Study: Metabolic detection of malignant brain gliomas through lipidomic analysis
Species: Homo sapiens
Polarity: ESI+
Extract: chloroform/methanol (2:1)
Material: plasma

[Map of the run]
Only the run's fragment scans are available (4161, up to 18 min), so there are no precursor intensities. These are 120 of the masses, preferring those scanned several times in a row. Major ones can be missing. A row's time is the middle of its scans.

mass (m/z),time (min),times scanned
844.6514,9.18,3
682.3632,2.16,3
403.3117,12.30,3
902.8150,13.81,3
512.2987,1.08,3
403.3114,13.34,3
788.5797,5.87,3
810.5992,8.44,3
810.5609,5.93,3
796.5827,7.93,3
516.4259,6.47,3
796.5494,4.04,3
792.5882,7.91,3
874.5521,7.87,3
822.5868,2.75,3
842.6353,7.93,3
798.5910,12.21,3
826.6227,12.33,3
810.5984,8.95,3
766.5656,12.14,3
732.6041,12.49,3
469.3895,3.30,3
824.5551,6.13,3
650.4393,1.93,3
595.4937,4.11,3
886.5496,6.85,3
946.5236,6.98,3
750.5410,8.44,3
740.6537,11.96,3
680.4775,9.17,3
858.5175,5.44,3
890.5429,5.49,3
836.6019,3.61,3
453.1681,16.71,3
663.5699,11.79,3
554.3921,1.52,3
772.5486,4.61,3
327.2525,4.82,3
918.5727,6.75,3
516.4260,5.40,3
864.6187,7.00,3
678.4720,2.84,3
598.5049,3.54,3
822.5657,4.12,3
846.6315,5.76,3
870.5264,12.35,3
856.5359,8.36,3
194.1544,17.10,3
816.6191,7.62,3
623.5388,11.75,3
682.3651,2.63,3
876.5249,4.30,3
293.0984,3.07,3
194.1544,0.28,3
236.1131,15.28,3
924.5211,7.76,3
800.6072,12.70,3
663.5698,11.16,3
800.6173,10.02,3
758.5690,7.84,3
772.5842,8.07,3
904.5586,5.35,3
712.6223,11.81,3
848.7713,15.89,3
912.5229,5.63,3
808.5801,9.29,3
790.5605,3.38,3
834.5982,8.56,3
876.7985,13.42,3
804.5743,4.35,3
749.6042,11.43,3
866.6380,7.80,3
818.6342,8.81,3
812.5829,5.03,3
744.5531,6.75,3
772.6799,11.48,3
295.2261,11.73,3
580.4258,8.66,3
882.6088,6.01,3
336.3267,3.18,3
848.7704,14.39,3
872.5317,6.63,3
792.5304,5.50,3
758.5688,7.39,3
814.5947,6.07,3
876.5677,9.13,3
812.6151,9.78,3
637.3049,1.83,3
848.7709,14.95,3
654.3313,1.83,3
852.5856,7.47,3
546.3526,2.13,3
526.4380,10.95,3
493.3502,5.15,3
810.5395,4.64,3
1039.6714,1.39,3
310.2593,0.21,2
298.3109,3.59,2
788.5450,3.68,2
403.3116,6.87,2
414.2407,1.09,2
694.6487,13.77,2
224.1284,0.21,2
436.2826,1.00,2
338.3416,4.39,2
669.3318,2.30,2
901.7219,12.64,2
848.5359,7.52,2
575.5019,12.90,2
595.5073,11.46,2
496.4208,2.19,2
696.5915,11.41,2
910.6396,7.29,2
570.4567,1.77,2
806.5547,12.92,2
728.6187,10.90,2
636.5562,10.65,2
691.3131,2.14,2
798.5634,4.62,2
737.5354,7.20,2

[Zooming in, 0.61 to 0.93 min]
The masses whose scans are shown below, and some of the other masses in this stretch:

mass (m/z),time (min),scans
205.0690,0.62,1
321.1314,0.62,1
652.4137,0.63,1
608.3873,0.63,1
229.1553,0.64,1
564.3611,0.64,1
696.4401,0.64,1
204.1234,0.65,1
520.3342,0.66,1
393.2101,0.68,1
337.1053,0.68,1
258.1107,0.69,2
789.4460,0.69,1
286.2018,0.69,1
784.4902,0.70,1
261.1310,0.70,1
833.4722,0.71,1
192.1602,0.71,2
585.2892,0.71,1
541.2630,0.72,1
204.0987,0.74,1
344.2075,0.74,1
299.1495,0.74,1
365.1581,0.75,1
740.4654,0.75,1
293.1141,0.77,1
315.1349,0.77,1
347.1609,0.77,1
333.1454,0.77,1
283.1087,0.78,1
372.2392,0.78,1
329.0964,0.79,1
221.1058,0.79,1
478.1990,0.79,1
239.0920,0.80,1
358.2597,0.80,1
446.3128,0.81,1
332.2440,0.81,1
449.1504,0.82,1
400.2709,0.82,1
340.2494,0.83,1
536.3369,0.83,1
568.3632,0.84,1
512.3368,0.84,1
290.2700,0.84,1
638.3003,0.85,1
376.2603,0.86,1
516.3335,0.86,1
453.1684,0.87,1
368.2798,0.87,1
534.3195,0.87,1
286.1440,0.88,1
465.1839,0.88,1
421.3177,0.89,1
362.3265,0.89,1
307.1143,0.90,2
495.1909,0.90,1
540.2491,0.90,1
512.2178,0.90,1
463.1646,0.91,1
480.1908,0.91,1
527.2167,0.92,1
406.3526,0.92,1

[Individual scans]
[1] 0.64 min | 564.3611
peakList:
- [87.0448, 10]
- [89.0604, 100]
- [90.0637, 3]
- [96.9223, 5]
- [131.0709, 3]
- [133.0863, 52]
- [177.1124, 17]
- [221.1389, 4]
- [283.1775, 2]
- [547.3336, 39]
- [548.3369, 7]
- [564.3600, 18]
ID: C24H50O13, seen as [M+NH4]+. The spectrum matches dodecaethylene glycol, OCCOCCOCCOCCOCCOCCOCCOCCOCCOCCOCCOCCO (MSI level 2). Compound class: Organic oxygen compounds / Organooxygen compounds.

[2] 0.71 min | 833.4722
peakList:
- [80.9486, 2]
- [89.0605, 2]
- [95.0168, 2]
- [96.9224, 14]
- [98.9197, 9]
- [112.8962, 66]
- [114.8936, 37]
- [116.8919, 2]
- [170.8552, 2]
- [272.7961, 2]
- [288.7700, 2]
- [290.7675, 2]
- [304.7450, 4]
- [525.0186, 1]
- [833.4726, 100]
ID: Tentative composition C36H74NaO19+. This ion alone may not settle the call. Some main peaks are unassigned, so the spectrum may be mixed.

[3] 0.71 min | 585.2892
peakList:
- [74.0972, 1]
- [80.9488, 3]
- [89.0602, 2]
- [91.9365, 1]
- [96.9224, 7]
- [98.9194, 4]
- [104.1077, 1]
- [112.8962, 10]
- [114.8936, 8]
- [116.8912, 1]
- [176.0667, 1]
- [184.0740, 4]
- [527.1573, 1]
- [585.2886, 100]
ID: Appears at about the same time as scan 1, and together they fit one molecule, C24H50O13, as [M+NH4]+ there and [M+K]+ here. From this scan alone: Low-mass fragments fit 104.1077 C5H14NO+, 89.0602 C4H9O2+, 74.0972 C4H12N+.

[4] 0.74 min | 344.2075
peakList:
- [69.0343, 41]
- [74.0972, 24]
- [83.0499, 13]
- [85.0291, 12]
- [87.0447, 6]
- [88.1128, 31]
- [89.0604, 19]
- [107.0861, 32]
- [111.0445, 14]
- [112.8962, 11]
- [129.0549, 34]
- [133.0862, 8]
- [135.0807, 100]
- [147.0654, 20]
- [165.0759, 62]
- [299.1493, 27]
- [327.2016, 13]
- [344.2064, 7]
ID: Tentative composition C17H30NO6+.

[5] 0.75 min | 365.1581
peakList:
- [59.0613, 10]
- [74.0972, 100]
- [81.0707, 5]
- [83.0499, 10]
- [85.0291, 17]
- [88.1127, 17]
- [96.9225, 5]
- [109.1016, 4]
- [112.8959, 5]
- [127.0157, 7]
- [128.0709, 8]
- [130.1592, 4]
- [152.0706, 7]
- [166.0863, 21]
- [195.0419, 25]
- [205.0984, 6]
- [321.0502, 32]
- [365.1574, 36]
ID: Low-mass fragments fit 88.1127 C5H14N+, 85.0291 C4H5O2+, 74.0972 C4H12N+, 59.0613 C2H7N2+.

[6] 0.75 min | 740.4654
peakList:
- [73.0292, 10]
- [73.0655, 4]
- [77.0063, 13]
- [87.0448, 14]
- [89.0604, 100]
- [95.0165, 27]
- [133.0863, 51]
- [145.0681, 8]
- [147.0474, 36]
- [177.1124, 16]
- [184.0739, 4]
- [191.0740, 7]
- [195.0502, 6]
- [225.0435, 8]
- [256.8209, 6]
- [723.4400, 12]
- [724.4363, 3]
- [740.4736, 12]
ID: Neutral losses: NH3 to 723.4400. Likely HO-PEG16-OH, OCCOCCOCCOCCOCCOCCOCCOCCOCCOCCOCCOCCOCCOCCOCCOCCO (C32H66O17, [M+NH4]+).
Candidates for C32H66O17 [M+NH4]+, with the chance of each:
  HO-PEG16-OH, OCCOCCOCCOCCOCCOCCOCCOCCOCCOCCOCCOCCOCCOCCOCCOCCO, p=81%
  other, p=19%

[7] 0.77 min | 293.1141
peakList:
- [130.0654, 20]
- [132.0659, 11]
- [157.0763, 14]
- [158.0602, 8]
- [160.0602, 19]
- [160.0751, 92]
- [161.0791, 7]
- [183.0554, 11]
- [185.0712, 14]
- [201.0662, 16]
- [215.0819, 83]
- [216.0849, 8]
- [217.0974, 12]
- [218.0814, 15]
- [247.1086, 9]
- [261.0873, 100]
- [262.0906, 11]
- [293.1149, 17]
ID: Likely calcium adduct ion: CaC11H22N2O3Na+.

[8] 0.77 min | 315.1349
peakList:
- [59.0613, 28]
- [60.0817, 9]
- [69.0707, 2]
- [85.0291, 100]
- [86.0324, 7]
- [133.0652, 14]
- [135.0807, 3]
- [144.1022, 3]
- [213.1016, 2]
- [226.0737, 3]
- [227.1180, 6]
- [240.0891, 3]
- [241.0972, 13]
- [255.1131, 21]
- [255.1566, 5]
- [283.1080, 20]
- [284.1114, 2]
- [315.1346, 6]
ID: C17H19N2O4+; most likely C17H18N2O4 as [M+H]+. No structure assigned.

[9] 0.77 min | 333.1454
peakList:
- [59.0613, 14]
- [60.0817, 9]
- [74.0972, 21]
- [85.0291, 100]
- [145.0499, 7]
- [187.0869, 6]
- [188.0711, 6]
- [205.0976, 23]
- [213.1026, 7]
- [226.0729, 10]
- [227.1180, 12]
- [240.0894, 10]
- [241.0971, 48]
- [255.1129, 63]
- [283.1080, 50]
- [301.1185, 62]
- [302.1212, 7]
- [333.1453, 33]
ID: C17H21N2O5+; most likely C17H20N2O5 as [M+H]+. No structure assigned.

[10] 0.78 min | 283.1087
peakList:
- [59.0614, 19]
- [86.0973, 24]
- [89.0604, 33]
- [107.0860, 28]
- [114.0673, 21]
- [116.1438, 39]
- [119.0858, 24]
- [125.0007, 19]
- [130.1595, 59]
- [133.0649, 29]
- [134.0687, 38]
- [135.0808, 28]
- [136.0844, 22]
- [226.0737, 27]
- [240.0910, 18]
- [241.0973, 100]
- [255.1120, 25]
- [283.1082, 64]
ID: Low-mass fragments fit 119.0858 C9H11+, 107.0860 C8H11+, 89.0604 C4H9O2+, 86.0973 C5H12N+, 59.0614 C2H7N2+. Commonly read as 89.0604 (polyethylene glycol unit), though other structures fit.

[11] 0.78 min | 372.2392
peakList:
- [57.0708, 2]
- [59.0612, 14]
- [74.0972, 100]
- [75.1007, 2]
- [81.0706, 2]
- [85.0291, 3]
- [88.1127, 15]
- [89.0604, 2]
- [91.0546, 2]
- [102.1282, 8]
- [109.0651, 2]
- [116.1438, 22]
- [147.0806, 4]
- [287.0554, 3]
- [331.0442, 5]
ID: Low-mass fragments fit 116.1438 C7H18N+, 102.1282 C6H16N+, 88.1127 C5H14N+, 74.0972 C4H12N+, 59.0612 C2H7N2+. Formula candidates: C19H34NO6+ 0.19; C20H30N5O2+ 0.14.

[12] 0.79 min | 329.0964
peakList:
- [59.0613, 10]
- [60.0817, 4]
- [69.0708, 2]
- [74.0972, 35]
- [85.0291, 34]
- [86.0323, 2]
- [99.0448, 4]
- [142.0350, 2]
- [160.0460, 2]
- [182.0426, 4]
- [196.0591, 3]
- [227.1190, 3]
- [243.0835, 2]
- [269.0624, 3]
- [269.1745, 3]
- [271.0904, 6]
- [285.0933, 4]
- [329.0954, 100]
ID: Tentative composition C11H18N2NaO8+. This ion alone may not settle the call.

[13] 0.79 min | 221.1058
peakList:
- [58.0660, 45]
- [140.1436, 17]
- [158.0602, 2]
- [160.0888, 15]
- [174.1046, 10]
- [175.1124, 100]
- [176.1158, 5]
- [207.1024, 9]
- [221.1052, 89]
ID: Low-mass fragments fit 140.1436 C9H18N+, 58.0660 C3H8N+.

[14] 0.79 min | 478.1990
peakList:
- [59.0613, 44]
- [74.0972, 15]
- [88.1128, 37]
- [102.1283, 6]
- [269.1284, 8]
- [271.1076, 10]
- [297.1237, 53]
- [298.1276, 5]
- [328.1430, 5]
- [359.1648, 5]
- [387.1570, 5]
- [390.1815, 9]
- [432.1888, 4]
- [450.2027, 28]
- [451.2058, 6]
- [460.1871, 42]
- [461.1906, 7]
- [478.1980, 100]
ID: Low-mass fragments fit 102.1283 C6H16N+, 88.1128 C5H14N+, 74.0972 C4H12N+, 59.0613 C2H7N2+. Formula candidates: C26H28N3O6+ 0.10.

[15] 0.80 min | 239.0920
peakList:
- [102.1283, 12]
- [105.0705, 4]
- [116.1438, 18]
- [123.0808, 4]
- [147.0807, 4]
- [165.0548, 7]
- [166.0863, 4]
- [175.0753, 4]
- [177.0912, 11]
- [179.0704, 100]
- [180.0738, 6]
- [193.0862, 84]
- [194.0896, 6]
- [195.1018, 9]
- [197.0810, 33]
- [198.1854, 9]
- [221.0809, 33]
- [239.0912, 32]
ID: Tentative composition C12H15O5+.

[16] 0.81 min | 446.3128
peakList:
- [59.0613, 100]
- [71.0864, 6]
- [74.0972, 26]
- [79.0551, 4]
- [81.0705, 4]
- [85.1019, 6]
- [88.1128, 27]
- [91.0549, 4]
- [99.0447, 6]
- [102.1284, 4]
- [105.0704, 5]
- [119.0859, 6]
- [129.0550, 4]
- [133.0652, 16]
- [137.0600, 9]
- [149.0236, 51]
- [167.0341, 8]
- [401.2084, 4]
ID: Low-mass fragments fit 88.1128 C5H14N+, 85.1019 C6H13+, 74.0972 C4H12N+, 71.0864 C5H11+, 59.0613 C2H7N2+.

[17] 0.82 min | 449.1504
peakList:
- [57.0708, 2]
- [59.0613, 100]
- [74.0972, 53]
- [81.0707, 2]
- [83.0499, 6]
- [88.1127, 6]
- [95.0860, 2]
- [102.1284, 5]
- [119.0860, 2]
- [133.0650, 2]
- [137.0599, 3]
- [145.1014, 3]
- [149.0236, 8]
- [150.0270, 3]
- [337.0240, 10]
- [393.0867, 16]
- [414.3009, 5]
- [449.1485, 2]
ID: Low-mass fragments fit 102.1284 C6H16N+, 88.1127 C5H14N+, 74.0972 C4H12N+, 59.0613 C2H7N2+.

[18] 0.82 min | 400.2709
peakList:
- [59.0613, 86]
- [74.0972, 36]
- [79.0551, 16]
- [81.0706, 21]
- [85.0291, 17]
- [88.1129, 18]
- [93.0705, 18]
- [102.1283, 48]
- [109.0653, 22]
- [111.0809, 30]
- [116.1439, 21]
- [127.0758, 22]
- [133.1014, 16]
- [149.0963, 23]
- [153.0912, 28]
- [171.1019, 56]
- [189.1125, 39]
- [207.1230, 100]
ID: Low-mass fragments fit 116.1439 C7H18N+, 102.1283 C6H16N+, 81.0706 C6H9+, 74.0972 C4H12N+, 59.0613 C2H7N2+.

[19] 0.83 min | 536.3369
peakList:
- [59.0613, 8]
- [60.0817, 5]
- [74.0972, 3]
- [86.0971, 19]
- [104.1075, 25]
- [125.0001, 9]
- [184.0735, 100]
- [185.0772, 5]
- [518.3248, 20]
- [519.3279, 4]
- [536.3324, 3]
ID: A weak lead: LPC 18:2;O, C26H50NO8P, [M+H]+.

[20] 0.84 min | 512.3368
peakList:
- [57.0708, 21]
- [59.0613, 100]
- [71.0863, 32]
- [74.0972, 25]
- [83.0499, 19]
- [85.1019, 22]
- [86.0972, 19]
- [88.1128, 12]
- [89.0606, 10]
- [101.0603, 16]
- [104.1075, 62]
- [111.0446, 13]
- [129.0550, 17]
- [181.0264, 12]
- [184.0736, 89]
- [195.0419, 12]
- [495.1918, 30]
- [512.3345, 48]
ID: Tentative composition C24H51NO8P+. This scan alone may not settle the call.

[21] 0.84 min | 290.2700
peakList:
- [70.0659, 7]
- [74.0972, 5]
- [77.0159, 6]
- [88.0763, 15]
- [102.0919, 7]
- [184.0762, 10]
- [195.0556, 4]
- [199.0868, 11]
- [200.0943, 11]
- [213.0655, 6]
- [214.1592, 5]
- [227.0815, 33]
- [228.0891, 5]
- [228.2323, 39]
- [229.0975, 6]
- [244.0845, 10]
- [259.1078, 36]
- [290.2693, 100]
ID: [M+H]+ of C16H35NO3; probably 2-[decyl-[2-(2-hydroxyethoxy)ethyl]amino]ethanol, CCCCCCCCCCN(CCO)CCOCCO or a near isomer.

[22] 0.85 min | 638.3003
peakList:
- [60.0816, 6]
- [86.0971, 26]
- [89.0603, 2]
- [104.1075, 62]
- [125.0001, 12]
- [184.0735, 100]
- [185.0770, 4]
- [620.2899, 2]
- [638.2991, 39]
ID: Low-mass fragments fit 104.1075 C5H14NO+, 86.0971 C5H12N+, 60.0816 C3H10N+. Commonly read as 104.1075 (choline), though other structures fit.

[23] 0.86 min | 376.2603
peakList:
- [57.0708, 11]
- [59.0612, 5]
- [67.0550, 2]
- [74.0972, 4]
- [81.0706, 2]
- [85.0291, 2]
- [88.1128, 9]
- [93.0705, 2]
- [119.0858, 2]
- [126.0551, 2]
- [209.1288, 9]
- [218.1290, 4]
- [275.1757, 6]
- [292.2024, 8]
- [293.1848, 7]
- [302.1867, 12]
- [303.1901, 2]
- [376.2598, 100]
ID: [M+H]+ of C21H33N3O3; best candidate, uncertain: CC(C)(C)C(=O)Nc1cc(NC(=O)C(C)(C)C)cc(NC(=O)C(C)(C)C)c1. Class: Benzene and substituted derivatives.
Candidates for C21H33N3O3 [M+H]+, with the chance of each:
  CC(C)(C)C(=O)Nc1cc(NC(=O)C(C)(C)C)cc(NC(=O)C(C)(C)C)c1, p=62%
  CC(C)(C)C(=O)Nc1cccc(NC(=O)C(C)(C)C)c1NC(=O)C(C)(C)C, p=4%
  N-[3,5-bis(2-methylbutanoylamino)phenyl]-2-methylbutanamide, CCC(C)C(=O)Nc1cc(NC(=O)C(C)CC)cc(NC(=O)C(C)CC)c1, p=4%
  CC(C)CC(=O)Nc1cc(NC(=O)C(C)(C)C)cc(NC(=O)C(C)(C)C)c1, p=3%
  other, p=27%

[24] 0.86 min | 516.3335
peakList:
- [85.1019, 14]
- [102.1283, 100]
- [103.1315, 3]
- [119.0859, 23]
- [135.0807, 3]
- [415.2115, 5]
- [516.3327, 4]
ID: Low-mass fragments fit 119.0859 C9H11+, 102.1283 C6H16N+, 85.1019 C6H13+. Formula candidates: C30H46NO6+ 0.34.

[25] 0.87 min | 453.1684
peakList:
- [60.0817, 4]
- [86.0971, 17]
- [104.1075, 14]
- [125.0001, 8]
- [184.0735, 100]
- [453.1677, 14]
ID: Low-mass fragments fit 104.1075 C5H14NO+, 86.0971 C5H12N+.

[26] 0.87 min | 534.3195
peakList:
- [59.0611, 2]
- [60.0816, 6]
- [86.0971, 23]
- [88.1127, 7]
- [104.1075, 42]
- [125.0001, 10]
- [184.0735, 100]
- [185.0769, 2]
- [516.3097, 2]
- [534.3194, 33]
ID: Likely the lipid PC 18:2 (C26H48NO8P, [M+H]+).

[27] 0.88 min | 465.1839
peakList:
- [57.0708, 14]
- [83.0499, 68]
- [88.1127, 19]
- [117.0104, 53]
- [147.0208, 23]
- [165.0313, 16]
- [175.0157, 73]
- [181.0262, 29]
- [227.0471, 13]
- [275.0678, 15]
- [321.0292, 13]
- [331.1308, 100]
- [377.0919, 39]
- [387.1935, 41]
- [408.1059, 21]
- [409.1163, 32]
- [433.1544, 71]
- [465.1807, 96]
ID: Low-mass fragments fit 88.1127 C5H14N+, 57.0708 C4H9+.

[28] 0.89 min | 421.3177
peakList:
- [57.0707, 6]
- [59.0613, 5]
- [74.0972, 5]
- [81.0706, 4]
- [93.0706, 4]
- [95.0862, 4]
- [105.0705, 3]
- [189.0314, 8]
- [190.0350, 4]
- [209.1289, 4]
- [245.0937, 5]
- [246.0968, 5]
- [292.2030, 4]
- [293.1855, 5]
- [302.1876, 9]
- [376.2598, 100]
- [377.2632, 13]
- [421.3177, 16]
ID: Neutral losses: C2H7N to 376.2598. Low-mass fragments fit 59.0613 C2H7N2+, 57.0707 C4H9+. Formula candidates: C23H41N4O3+ 0.10.

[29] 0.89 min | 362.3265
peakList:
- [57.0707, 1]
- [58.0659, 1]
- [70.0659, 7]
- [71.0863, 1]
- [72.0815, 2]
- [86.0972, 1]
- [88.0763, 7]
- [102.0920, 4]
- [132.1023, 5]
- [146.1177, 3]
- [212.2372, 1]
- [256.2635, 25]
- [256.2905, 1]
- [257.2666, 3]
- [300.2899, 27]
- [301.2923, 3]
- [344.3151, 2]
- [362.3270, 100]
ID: Tentatively CCCCCCCCCCCCN(CCOCCO)CCOCCO or a related isomer (C20H43NO4, [M+H]+). Class: Organonitrogen compounds.

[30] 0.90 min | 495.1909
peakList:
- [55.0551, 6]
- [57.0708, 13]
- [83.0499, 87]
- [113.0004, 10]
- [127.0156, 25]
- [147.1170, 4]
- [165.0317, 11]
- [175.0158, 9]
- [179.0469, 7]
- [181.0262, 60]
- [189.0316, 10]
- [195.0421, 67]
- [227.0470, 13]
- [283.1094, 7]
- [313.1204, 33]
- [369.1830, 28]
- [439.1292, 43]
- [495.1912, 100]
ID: Neutral losses: C4H8 to 439.1292. Low-mass fragments fit 57.0708 C4H9+, 55.0551 C4H7+. Formula candidates: C21H37O9P2+ 0.30.

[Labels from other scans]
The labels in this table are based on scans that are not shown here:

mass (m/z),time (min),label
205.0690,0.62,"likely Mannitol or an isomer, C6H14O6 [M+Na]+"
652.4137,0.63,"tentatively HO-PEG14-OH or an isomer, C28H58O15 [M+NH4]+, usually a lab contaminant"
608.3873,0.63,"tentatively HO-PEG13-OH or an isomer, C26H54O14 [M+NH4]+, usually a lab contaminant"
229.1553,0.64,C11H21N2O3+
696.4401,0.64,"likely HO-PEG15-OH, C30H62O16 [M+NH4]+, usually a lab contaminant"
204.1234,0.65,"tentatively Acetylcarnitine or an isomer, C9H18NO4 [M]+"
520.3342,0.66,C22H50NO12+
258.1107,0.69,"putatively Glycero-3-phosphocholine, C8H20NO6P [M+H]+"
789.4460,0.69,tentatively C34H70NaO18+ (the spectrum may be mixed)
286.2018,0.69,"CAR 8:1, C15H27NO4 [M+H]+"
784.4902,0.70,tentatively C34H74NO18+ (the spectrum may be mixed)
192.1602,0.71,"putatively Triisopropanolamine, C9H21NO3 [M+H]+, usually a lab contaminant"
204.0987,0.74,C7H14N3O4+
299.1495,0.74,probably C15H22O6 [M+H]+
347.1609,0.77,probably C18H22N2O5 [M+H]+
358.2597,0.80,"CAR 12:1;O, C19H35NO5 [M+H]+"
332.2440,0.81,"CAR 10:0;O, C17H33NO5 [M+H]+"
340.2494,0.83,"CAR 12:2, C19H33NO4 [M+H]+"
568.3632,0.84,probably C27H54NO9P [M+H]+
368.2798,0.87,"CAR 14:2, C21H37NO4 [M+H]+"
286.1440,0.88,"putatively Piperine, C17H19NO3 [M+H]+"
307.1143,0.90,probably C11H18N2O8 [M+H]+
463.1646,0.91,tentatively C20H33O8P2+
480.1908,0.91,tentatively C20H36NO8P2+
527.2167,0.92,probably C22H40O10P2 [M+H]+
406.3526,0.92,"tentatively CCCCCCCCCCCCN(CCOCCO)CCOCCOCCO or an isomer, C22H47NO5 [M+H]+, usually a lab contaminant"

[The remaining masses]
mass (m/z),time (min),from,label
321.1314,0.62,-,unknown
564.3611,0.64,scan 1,"putatively dodecaethylene glycol, C24H50O13 [M+NH4]+, usually a lab contaminant"
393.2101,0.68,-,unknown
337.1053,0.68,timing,probably [M+K]+ of the molecule that gives 299.1495 (C15H22O6)
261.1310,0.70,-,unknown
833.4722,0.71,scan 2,tentatively C36H74NaO19+ (the spectrum may be mixed)
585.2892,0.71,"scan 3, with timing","probably [M+K]+ of the molecule that gives 564.3611 (putatively dodecaethylene glycol), usually a lab contaminant"
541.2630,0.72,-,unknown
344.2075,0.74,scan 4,tentatively C17H30NO6+
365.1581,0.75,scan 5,unknown
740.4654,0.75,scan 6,"likely HO-PEG16-OH, C32H66O17 [M+NH4]+, usually a lab contaminant"
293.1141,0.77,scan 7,probably a calcium adduct ion
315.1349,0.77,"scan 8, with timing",probably [M+H-H2O]+ of the molecule that gives 333.1454 (C17H20N2O5)
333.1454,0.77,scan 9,probably C17H20N2O5 [M+H]+
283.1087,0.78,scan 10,unknown
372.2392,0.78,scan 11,unknown
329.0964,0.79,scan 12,tentatively C11H18N2NaO8+
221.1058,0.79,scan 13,unknown
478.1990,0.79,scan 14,unknown
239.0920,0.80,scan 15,tentatively C12H15O5+
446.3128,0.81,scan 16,unknown
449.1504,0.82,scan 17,unknown
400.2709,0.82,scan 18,unknown
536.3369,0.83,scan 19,"tentatively LPC 18:2;O, C26H50NO8P [M+H]+"
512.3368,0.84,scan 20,tentatively C24H51NO8P+
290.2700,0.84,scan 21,"likely 2-[decyl-[2-(2-hydroxyethoxy)ethyl]amino]ethanol or an isomer, C16H35NO3 [M+H]+, usually a lab contaminant"
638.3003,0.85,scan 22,unknown
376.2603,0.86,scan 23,"tentatively CC(C)(C)C(=O)Nc1cc(NC(=O)C(C)(C)C)cc(NC(=O)C(C)(C)C)c1, C21H33N3O3 [M+H]+, usually a lab contaminant"
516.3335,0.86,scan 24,unknown
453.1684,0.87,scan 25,unknown
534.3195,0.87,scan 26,"likely PC 18:2, C26H48NO8P [M+H]+"
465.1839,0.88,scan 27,unknown
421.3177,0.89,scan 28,unknown
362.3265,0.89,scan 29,"tentatively CCCCCCCCCCCCN(CCOCCO)CCOCCO or an isomer, C20H43NO4 [M+H]+, usually a lab contaminant"
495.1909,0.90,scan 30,unknown
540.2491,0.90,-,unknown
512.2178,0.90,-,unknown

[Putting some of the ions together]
- At 0.64 min, 2 masses probably come from one molecule, putatively dodecaethylene glycol (C24H50O13), usually a lab contaminant: 564.3611 [M+NH4]+ and 585.2892 [M+K]+.
- At 0.74 min, 2 masses probably come from one molecule, C15H22O6: 299.1495 [M+H]+ and 337.1053 [M+K]+.
- At 0.77 min, 2 masses probably come from one molecule, C17H20N2O5: 333.1454 [M+H]+ and 315.1349 [M+H-H2O]+.